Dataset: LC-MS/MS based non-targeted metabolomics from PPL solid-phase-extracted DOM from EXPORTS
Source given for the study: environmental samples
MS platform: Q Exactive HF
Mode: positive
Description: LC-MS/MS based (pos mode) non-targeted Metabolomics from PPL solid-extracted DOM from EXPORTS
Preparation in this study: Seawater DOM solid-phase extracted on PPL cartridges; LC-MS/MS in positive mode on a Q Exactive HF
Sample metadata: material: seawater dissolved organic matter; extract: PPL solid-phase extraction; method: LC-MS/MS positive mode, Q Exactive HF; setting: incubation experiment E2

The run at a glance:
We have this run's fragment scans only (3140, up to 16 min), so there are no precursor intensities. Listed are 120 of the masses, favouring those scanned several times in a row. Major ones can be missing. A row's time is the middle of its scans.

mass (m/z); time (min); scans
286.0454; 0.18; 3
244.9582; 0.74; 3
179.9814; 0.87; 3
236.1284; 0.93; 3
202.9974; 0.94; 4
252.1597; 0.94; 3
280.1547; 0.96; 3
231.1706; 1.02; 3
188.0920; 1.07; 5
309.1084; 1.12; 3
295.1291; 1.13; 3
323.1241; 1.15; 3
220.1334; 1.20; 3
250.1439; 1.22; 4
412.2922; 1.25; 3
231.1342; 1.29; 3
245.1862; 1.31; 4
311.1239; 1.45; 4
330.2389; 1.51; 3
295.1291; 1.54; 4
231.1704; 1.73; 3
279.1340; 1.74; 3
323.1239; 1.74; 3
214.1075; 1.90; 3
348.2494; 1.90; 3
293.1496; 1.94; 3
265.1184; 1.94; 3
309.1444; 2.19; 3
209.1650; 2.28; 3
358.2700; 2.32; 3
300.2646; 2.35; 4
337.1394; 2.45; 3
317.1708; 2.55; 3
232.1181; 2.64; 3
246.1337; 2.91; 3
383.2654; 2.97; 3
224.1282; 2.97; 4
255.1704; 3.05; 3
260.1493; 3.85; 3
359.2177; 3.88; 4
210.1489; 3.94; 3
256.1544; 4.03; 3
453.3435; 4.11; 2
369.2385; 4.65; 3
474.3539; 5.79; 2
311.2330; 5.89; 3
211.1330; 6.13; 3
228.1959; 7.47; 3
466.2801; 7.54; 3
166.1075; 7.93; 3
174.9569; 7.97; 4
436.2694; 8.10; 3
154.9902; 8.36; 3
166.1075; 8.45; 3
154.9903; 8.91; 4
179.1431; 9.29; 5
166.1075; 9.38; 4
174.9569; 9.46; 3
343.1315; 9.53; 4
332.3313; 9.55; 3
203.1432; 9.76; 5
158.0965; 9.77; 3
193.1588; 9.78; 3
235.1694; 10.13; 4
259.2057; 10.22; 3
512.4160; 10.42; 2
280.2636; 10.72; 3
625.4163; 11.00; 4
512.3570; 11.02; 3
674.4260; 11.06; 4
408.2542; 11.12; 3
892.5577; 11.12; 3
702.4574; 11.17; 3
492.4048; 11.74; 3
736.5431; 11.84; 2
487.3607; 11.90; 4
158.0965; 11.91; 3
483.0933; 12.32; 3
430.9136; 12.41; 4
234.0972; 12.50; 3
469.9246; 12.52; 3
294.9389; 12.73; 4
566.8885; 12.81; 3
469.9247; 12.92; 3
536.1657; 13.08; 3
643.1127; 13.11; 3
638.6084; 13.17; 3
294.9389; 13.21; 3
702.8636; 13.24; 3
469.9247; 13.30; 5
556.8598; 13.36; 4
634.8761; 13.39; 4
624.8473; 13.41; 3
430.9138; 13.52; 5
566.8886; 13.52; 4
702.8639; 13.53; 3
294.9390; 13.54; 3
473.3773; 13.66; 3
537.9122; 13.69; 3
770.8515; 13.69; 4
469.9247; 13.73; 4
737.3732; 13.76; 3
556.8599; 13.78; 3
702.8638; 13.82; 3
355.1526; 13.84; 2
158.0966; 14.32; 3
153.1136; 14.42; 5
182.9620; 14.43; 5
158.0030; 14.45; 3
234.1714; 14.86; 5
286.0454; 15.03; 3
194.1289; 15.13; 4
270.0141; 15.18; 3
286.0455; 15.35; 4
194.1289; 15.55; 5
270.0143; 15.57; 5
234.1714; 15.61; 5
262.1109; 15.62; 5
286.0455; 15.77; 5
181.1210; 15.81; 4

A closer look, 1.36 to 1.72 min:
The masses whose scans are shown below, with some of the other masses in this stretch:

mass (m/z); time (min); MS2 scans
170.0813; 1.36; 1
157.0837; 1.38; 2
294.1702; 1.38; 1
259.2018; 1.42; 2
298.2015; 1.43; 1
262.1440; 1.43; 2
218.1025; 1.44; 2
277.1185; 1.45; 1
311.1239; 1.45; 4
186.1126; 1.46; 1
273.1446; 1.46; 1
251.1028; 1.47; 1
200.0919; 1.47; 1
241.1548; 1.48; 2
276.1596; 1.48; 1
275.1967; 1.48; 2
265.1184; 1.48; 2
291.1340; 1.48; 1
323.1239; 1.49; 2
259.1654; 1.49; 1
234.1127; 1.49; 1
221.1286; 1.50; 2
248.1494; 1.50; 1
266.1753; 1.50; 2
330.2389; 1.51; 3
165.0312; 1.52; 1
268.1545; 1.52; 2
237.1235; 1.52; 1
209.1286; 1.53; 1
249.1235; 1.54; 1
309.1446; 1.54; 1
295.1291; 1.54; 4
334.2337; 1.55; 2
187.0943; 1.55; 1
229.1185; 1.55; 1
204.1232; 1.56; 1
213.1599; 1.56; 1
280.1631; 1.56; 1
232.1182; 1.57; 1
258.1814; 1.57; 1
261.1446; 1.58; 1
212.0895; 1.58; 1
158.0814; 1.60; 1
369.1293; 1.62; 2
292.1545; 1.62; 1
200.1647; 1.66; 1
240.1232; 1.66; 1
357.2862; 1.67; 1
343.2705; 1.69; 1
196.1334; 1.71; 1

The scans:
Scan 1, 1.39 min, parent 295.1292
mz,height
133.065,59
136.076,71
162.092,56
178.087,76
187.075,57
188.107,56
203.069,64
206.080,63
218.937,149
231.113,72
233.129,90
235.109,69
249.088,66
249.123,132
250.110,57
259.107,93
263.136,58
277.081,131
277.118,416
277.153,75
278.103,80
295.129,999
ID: Best ion formula, uncertain: C14H19N2O5+. Confidence 0.85.
Peak formulas, by exact mass:
295.129: precursor
278.103: C14H16NO5+ (loss of NH3)
277.118: C14H17N2O4+ (loss of H2O)
249.088: C12H13N2O4+ (loss of C2H6O)
235.109: C12H15N2O3+ (loss of C2H4O2)
233.129: C13H17N2O2+ (loss of CH2O3)
231.113: C13H15N2O2+ (loss of CH2O2 + H2O)
188.107: C12H14NO+
178.087: C10H12NO2+
162.092: C10H12NO+
136.076: C8H10NO+
133.065: C9H9O+

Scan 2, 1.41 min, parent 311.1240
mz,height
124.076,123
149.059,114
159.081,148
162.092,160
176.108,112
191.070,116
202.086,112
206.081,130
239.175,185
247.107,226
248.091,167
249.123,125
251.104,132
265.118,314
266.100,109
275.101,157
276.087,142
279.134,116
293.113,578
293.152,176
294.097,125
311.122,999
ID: Neutral losses: H2O + NH3 to 276.087, C2H4O2 to 251.104. Small ions: 162.092 C10H12NO+, 159.081 C11H11O+, 124.076 C7H10NO+.

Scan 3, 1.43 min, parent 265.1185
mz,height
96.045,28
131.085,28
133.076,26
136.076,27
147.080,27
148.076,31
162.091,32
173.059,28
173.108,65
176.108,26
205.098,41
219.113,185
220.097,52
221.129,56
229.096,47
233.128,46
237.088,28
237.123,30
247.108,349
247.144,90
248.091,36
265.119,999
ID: Composition C13H17N2O4+; not identified further. Confidence 0.99.
Peak formulas, by exact mass:
265.119: precursor
247.108: C13H15N2O3+ (loss of H2O)
237.123: C12H17N2O3+ (loss of CO)
237.088: C11H13N2O4+ (loss of C2H4)
221.129: C12H17N2O2+ (loss of CO2)
220.097: C12H14NO3+ (loss of CH3NO)
219.113: C12H15N2O2+ (loss of CH2O2)
205.098: C11H13N2O2+ (loss of C2H4O2)
176.108: C11H14NO+ (loss of C2H3NO3)
173.108: C11H13N2+ (loss of C2H4O4)
173.059: C11H9O2+ (loss of C2H8N2O2)
162.091: C10H12NO+
148.076: C9H10NO+
147.080: C10H11O+
136.076: C8H10NO+
133.076: C8H9N2+
131.085: C10H11+
96.045: C5H6NO+

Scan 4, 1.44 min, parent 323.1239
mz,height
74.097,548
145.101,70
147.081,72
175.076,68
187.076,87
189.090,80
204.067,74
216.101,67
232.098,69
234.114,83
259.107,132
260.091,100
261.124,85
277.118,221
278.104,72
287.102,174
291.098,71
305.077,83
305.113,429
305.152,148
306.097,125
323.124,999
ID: Best ion formula, uncertain: C15H19N2O6+. Confidence 0.55.
Peak formulas, by exact mass:
323.124: precursor
306.097: C15H16NO6+ (loss of NH3)
305.113: C15H17N2O5+ (loss of H2O)
291.098: C14H15N2O5+ (loss of CH4O)
278.104: C14H16NO5+ (loss of CH3NO)
261.124: C14H17N2O3+ (loss of CH2O3)
259.107: C11H17NO6+•
234.114: C13H16NO3+ (loss of C2H3NO3)
232.098: C13H14NO3+ (loss of C2H5NO3)
204.067: C11H10NO3+
187.076: C12H11O2+
175.076: C11H11O2+
147.081: C10H11O+
145.101: C11H13+
74.097: C4H12N+

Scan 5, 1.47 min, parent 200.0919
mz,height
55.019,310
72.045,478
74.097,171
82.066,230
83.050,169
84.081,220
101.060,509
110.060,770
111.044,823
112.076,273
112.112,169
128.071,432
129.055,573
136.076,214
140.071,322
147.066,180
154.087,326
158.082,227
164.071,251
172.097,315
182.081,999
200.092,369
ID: Composition C9H14NO4+; not identified further. Confidence 1.00.
Peak formulas, by exact mass:
200.092: precursor
182.081: C9H12NO3+ (loss of H2O)
172.097: C8H14NO3+ (loss of CO)
164.071: C9H10NO2+ (loss of 2 H2O)
158.082: C7H12NO3+ (loss of C2H2O)
154.087: C8H12NO2+ (loss of CH2O2)
147.066: C6H11O4+ (loss of C3H3N)
140.071: C7H10NO2+ (loss of C2H4O2)
136.076: C8H10NO+ (loss of CH2O2 + H2O)
129.055: C6H9O3+ (loss of C3H5NO)
128.071: C6H10NO2+ (loss of C3H4O2)
112.112: C7H14N+ (loss of C2O4)
112.076: C6H10NO+ (loss of C3H4O3)
111.044: C6H7O2+ (loss of C3H7NO2)
110.060: C6H8NO+ (loss of C3H6O3)
101.060: C5H9O2+ (loss of C4H5NO2)
84.081: C5H10N+
83.050: C5H7O+
82.066: C5H8N+
72.045: C3H6NO+
55.019: C3H3O+

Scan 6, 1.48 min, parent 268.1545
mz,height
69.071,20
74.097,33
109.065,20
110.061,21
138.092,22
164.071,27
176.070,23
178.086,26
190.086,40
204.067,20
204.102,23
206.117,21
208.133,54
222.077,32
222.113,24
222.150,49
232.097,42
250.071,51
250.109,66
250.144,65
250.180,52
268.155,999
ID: Best ion formula, uncertain: C14H22NO4+. Confidence 0.84.
Peak formulas, by exact mass:
268.155: precursor
250.144: C14H20NO3+ (loss of H2O)
222.150: C13H20NO2+ (loss of CH2O2)
222.113: C12H16NO3+ (loss of C2H6O)
208.133: C12H18NO2+ (loss of C2H4O2)
206.117: C12H16NO2+ (loss of C2H6O2)
204.102: C12H14NO2+
190.086: C11H12NO2+
178.086: C10H12NO2+ (loss of C4H10O2)
164.071: C9H10NO2+
138.092: C8H12NO+
110.061: C6H8NO+
109.065: C7H9O+
74.097: C4H12N+
69.071: C5H9+

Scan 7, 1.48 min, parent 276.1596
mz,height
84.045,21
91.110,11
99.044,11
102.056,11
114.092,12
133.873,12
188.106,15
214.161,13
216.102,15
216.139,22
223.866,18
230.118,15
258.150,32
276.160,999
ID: Composition C16H22NO3+; not identified further. Confidence 0.96.
Peak formulas, by exact mass:
276.160: precursor
258.150: C16H20NO2+ (loss of H2O)
230.118: C14H16NO2+ (loss of C2H6O)
216.139: C14H18NO+ (loss of C2H4O2)
114.092: C6H12NO+
102.056: C4H8NO2+
99.044: C5H7O2+
84.045: C4H6NO+
Ranked candidates for C16H21NO3 [M+H]+:
14% Annotine, CC12CC34C5CCCN3CC=CC4(O)C1CC5OC2=O
86% other

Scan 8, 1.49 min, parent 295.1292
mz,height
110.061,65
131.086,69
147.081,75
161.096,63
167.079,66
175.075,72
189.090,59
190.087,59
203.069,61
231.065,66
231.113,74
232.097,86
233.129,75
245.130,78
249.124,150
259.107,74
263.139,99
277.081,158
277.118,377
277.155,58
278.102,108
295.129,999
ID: Likely formula C14H18N2O5 ([M+H]+, ion C14H19N2O5+). Confidence 0.78.
Peak formulas, by exact mass:
295.129: precursor
277.118: C14H17N2O4+ (loss of H2O)
249.124: C13H17N2O3+ (loss of CH2O2)
233.129: C13H17N2O2+ (loss of CH2O3)
232.097: C13H14NO3+ (loss of CH5NO2)
231.113: C13H15N2O2+ (loss of CH2O2 + H2O)
231.065: C13H11O4+
190.087: C11H12NO2+
175.075: C11H11O2+
161.096: C11H13O+
147.081: C10H11O+
131.086: C10H11+
110.061: C6H8NO+

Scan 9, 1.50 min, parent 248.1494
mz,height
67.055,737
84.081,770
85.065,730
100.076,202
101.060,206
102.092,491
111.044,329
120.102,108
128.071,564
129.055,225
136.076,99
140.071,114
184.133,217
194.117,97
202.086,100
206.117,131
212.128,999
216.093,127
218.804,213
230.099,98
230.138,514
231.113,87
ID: Likely formula C11H21NO5 ([M+H]+, ion C11H22NO5+). Confidence 0.98.
Peak formulas, by exact mass:
212.128: C11H18NO3+ (loss of 2 H2O)
194.117: C11H16NO2+ (loss of 3 H2O)
184.133: C10H18NO2+ (loss of CH2O2 + H2O)
136.076: C8H10NO+
129.055: C6H9O3+
128.071: C6H10NO2+
120.102: C5H14NO2+
111.044: C6H7O2+
102.092: C5H12NO+
101.060: C5H9O2+
100.076: C5H10NO+
85.065: C5H9O+
84.081: C5H10N+
67.055: C5H7+

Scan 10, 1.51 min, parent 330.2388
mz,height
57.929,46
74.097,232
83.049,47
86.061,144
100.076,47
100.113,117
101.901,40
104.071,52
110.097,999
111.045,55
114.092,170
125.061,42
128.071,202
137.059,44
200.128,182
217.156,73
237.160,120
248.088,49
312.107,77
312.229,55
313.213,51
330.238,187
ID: Likely formula C16H31N3O4 ([M+H]+, ion C16H32N3O4+). Confidence 0.74. Likely class: Carboxylic acids and derivatives.
Peak formulas, by exact mass:
330.238: precursor
313.213: C16H29N2O4+ (loss of NH3)
312.229: C16H30N3O3+ (loss of H2O)
237.160: C13H21N2O2+
217.156: C10H21N2O3+
200.128: C10H18NO3+
128.071: C6H10NO2+
114.092: C6H12NO+
111.045: C6H7O2+
110.097: C7H12N+
104.071: C4H10NO2+
100.113: C6H14N+
100.076: C5H10NO+
86.061: C4H8NO+
83.049: C5H7O+
74.097: C4H12N+

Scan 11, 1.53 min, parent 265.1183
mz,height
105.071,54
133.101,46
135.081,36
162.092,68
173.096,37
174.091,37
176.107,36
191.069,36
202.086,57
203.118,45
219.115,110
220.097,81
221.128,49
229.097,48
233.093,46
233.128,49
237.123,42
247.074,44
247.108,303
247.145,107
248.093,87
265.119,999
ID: Composition C13H17N2O4+; not identified further. Confidence 1.00.
Peak formulas, by exact mass:
265.119: precursor
248.093: C13H14NO4+ (loss of NH3)
247.108: C13H15N2O3+ (loss of H2O)
233.093: C12H13N2O3+ (loss of CH4O)
229.097: C13H13N2O2+ (loss of 2 H2O)
220.097: C12H14NO3+ (loss of CH3NO)
219.115: C12H15N2O2+ (loss of CH2O2)
203.118: C12H15N2O+ (loss of CH2O3)
202.086: C12H12NO2+ (loss of CH5NO2)
176.107: C11H14NO+ (loss of C2H3NO3)
174.091: C11H12NO+ (loss of C2H5NO3)
173.096: C12H13O+ (loss of CH4N2O3)
162.092: C10H12NO+
135.081: C9H11O+
133.101: C10H13+
105.071: C8H9+

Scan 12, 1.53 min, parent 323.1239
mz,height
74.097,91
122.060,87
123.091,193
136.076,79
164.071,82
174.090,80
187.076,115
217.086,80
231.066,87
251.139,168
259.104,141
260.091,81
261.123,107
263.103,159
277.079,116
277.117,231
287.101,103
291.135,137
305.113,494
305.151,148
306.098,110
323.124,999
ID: Likely formula C15H18N2O6 ([M+H]+, ion C15H19N2O6+). Confidence 0.82.
Peak formulas, by exact mass:
323.124: precursor
306.098: C15H16NO6+ (loss of NH3)
305.113: C15H17N2O5+ (loss of H2O)
263.103: C13H15N2O4+ (loss of C2H4O2)
251.139: C13H19N2O3+ (loss of C2O3)
231.066: C13H11O4+ (loss of C2H8N2O2)
217.086: C13H13O3+
187.076: C12H11O2+
164.071: C9H10NO2+
136.076: C8H10NO+
123.091: C7H11N2+
122.060: C7H8NO+
74.097: C4H12N+

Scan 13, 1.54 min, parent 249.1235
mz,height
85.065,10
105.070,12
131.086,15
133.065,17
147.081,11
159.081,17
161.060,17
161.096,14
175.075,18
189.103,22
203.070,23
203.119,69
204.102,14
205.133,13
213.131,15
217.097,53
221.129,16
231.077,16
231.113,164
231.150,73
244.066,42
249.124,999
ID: Composition C13H17N2O3+; not identified further. Confidence 1.00.
Peak formulas, by exact mass:
249.124: precursor
231.113: C13H15N2O2+ (loss of H2O)
221.129: C12H17N2O2+ (loss of CO)
217.097: C12H13N2O2+ (loss of CH4O)
204.102: C12H14NO2+ (loss of CH3NO)
203.119: C12H15N2O+ (loss of CH2O2)
203.070: C12H11O3+ (loss of CH6N2)
189.103: C11H13N2O+ (loss of C2H4O2)
161.096: C11H13O+ (loss of C2H4N2O2)
161.060: C10H9O2+ (loss of C3H8N2O)
159.081: C11H11O+ (loss of C2H6N2O2)
147.081: C10H11O+
133.065: C9H9O+
131.086: C10H11+
105.070: C8H9+
85.065: C5H9O+

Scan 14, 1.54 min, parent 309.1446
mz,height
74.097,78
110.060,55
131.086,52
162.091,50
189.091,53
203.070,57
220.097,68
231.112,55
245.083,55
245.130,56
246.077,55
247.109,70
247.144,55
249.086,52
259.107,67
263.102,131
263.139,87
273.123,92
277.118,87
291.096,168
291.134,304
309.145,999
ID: Likely formula C15H20N2O5 ([M+H]+, ion C15H21N2O5+). Confidence 0.79.
Peak formulas, by exact mass:
309.145: precursor
273.123: C15H17N2O3+ (loss of 2 H2O)
263.139: C14H19N2O3+ (loss of CH2O2)
247.144: C14H19N2O2+ (loss of CH2O3)
247.109: C13H15N2O3+ (loss of C2H6O2)
246.077: C13H12NO4+
245.130: C14H17N2O2+ (loss of CH2O2 + H2O)
220.097: C12H14NO3+ (loss of C3H7NO2)
162.091: C10H12NO+
131.086: C10H11+
110.060: C6H8NO+
74.097: C4H12N+

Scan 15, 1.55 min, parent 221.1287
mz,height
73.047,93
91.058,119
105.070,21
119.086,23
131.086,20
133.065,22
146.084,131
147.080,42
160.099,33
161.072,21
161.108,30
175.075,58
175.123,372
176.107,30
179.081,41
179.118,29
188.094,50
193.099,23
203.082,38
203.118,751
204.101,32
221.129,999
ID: Likely formula C12H16N2O2 ([M+H]+, ion C12H17N2O2+). Confidence 0.85.
Peak formulas, by exact mass:
221.129: precursor
203.118: C12H15N2O+ (loss of H2O)
179.081: C9H11N2O2+ (loss of C3H6)
176.107: C11H14NO+ (loss of CH3NO)
175.123: C11H15N2+ (loss of CH2O2)
161.108: C10H13N2+ (loss of C2H4O2)
147.080: C10H11O+ (loss of C2H6N2O)
146.084: C9H10N2+•

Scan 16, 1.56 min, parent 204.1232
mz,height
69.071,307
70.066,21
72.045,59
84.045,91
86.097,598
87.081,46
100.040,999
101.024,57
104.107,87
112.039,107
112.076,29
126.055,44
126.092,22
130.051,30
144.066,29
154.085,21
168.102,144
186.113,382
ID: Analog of 2-(3-carboxypropanoylamino)-3-methylpentanoic acid (CCC(C)C(NC(=O)CCC(=O)O)C(=O)O); mass difference -27.9949, -CO. Ion C9H18NO4+, neutral C9H17NO4. Treat the relationship as a lead only.
Peak formulas, by exact mass:
186.113: C9H16NO3+ (loss of H2O)
168.102: C9H14NO2+ (loss of 2 H2O)
126.055: C6H8NO2+
104.107: C5H14NO+
101.024: C4H5O3+
100.040: C4H6NO2+
87.081: C5H11O+
86.097: C5H12N+
84.045: C4H6NO+
72.045: C3H6NO+
69.071: C5H9+

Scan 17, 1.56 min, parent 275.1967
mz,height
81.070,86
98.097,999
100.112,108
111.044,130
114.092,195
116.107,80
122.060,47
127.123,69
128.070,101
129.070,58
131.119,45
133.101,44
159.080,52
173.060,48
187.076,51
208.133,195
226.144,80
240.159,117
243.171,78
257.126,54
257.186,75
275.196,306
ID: Best ion formula, uncertain: C13H27N2O4+. Confidence 0.82.
Peak formulas, by exact mass:
275.196: precursor
257.186: C13H25N2O3+ (loss of H2O)
243.171: C12H23N2O3+ (loss of CH4O)
133.101: C10H13+
131.119: C6H15N2O+
129.070: C10H9+
128.070: C6H10NO2+
127.123: C7H15N2+
122.060: C7H8NO+
116.107: C6H14NO+
114.092: C6H12NO+
111.044: C6H7O2+
100.112: C6H14N+
98.097: C6H12N+
81.070: C6H9+

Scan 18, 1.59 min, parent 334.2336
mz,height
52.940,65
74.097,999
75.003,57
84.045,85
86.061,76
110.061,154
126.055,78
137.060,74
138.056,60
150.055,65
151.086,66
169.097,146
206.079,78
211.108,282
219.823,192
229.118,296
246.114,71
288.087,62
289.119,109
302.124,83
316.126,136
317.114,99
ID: Tentative formulas, best first: C15H32N3O5+, score 0.17. Small ions: 126.055 C6H8NO2+, 110.061 C6H8NO+, 86.061 C4H8NO+, 84.045 C4H6NO+, 74.097 C4H12N+.

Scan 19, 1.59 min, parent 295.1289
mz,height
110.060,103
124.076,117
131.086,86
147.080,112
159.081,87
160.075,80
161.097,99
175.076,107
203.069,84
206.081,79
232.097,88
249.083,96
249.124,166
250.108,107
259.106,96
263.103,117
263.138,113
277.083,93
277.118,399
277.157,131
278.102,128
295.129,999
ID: Likely formula C14H18N2O5 ([M+H]+, ion C14H19N2O5+). Confidence 0.78.
Peak formulas, by exact mass:
295.129: precursor
263.103: C13H15N2O4+ (loss of CH4O)
250.108: C13H16NO4+ (loss of CH3NO)
249.124: C13H17N2O3+ (loss of CH2O2)
232.097: C13H14NO3+ (loss of CH5NO2)
206.081: C11H12NO3+ (loss of C3H7NO2)
175.076: C11H11O2+
161.097: C11H13O+
160.075: C10H10NO+
159.081: C11H11O+
147.080: C10H11O+
131.086: C10H11+
124.076: C7H10NO+
110.060: C6H8NO+

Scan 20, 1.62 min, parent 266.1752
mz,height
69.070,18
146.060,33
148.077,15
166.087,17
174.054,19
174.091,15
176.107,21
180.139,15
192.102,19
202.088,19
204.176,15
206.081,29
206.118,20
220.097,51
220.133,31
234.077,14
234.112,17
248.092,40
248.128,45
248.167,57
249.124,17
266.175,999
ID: Likely formula C15H23NO3 ([M+H]+, ion C15H24NO3+).

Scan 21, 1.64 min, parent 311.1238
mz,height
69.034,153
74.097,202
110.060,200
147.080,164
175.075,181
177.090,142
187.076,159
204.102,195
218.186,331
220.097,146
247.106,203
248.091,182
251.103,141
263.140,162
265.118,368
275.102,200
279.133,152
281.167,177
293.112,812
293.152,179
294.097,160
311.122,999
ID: Neutral losses: CH2O2 to 265.118, C2H4O2 to 251.103. Small ions: 110.060 C6H8NO+, 74.097 C4H12N+, 69.034 C4H5O+.

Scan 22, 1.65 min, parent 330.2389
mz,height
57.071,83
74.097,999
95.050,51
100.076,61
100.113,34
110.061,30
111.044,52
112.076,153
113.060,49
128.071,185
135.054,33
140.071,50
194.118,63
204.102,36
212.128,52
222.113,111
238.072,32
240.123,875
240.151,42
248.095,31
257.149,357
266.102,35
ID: Composition C16H32N3O4+; not identified further. A better scan would help confirm this.

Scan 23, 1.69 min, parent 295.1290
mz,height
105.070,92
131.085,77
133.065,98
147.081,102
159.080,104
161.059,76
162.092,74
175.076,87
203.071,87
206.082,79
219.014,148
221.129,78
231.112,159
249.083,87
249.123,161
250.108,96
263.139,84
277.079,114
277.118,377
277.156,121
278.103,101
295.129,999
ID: Likely formula C14H18N2O5 ([M+H]+, ion C14H19N2O5+). Confidence 0.82.
Peak formulas, by exact mass:
295.129: precursor
278.103: C14H16NO5+ (loss of NH3)
277.118: C14H17N2O4+ (loss of H2O)
250.108: C13H16NO4+ (loss of CH3NO)
221.129: C12H17N2O2+ (loss of C2H2O3)
206.082: C11H12NO3+ (loss of C3H7NO2)
203.071: C12H11O3+ (loss of C2H8N2O2)
175.076: C11H11O2+
162.092: C10H12NO+
147.081: C10H11O+
133.065: C9H9O+
131.085: C10H11+
105.070: C8H9+

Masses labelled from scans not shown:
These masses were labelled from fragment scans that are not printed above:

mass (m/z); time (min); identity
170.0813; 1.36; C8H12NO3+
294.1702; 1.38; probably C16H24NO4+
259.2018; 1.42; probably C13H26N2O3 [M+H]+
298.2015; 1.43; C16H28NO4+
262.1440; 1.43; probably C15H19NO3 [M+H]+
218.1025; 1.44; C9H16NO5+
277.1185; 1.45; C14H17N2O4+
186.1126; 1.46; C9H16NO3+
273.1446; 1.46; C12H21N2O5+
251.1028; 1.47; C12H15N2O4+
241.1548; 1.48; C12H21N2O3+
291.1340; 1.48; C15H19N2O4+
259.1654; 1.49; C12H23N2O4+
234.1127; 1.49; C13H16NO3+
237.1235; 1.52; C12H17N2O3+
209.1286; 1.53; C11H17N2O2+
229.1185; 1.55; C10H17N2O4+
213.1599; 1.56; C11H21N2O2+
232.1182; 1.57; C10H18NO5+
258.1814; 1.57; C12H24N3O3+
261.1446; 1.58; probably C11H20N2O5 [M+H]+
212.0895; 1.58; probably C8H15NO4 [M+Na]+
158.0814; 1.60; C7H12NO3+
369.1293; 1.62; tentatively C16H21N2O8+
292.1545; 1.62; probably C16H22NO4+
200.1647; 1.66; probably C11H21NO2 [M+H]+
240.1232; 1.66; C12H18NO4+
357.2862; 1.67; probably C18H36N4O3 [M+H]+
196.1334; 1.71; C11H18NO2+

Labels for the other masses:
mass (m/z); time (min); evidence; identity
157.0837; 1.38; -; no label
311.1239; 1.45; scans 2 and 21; no label
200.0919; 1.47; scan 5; C9H14NO4+
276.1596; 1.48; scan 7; C16H22NO3+
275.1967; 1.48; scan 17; tentatively C13H27N2O4+
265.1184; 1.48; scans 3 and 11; C13H17N2O4+
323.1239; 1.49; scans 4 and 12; probably C15H18N2O6 [M+H]+
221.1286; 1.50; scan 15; probably C12H16N2O2 [M+H]+
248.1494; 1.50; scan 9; probably C11H21NO5 [M+H]+
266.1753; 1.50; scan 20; probably C15H23NO3 [M+H]+
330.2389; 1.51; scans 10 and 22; probably C16H31N3O4 [M+H]+
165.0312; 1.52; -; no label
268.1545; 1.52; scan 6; tentatively C14H22NO4+
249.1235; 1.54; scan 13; C13H17N2O3+
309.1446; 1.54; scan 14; probably C15H20N2O5 [M+H]+
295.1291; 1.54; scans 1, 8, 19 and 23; probably C14H18N2O5 [M+H]+
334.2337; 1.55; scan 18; no label
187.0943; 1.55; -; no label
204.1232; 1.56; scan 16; C9H18NO4+
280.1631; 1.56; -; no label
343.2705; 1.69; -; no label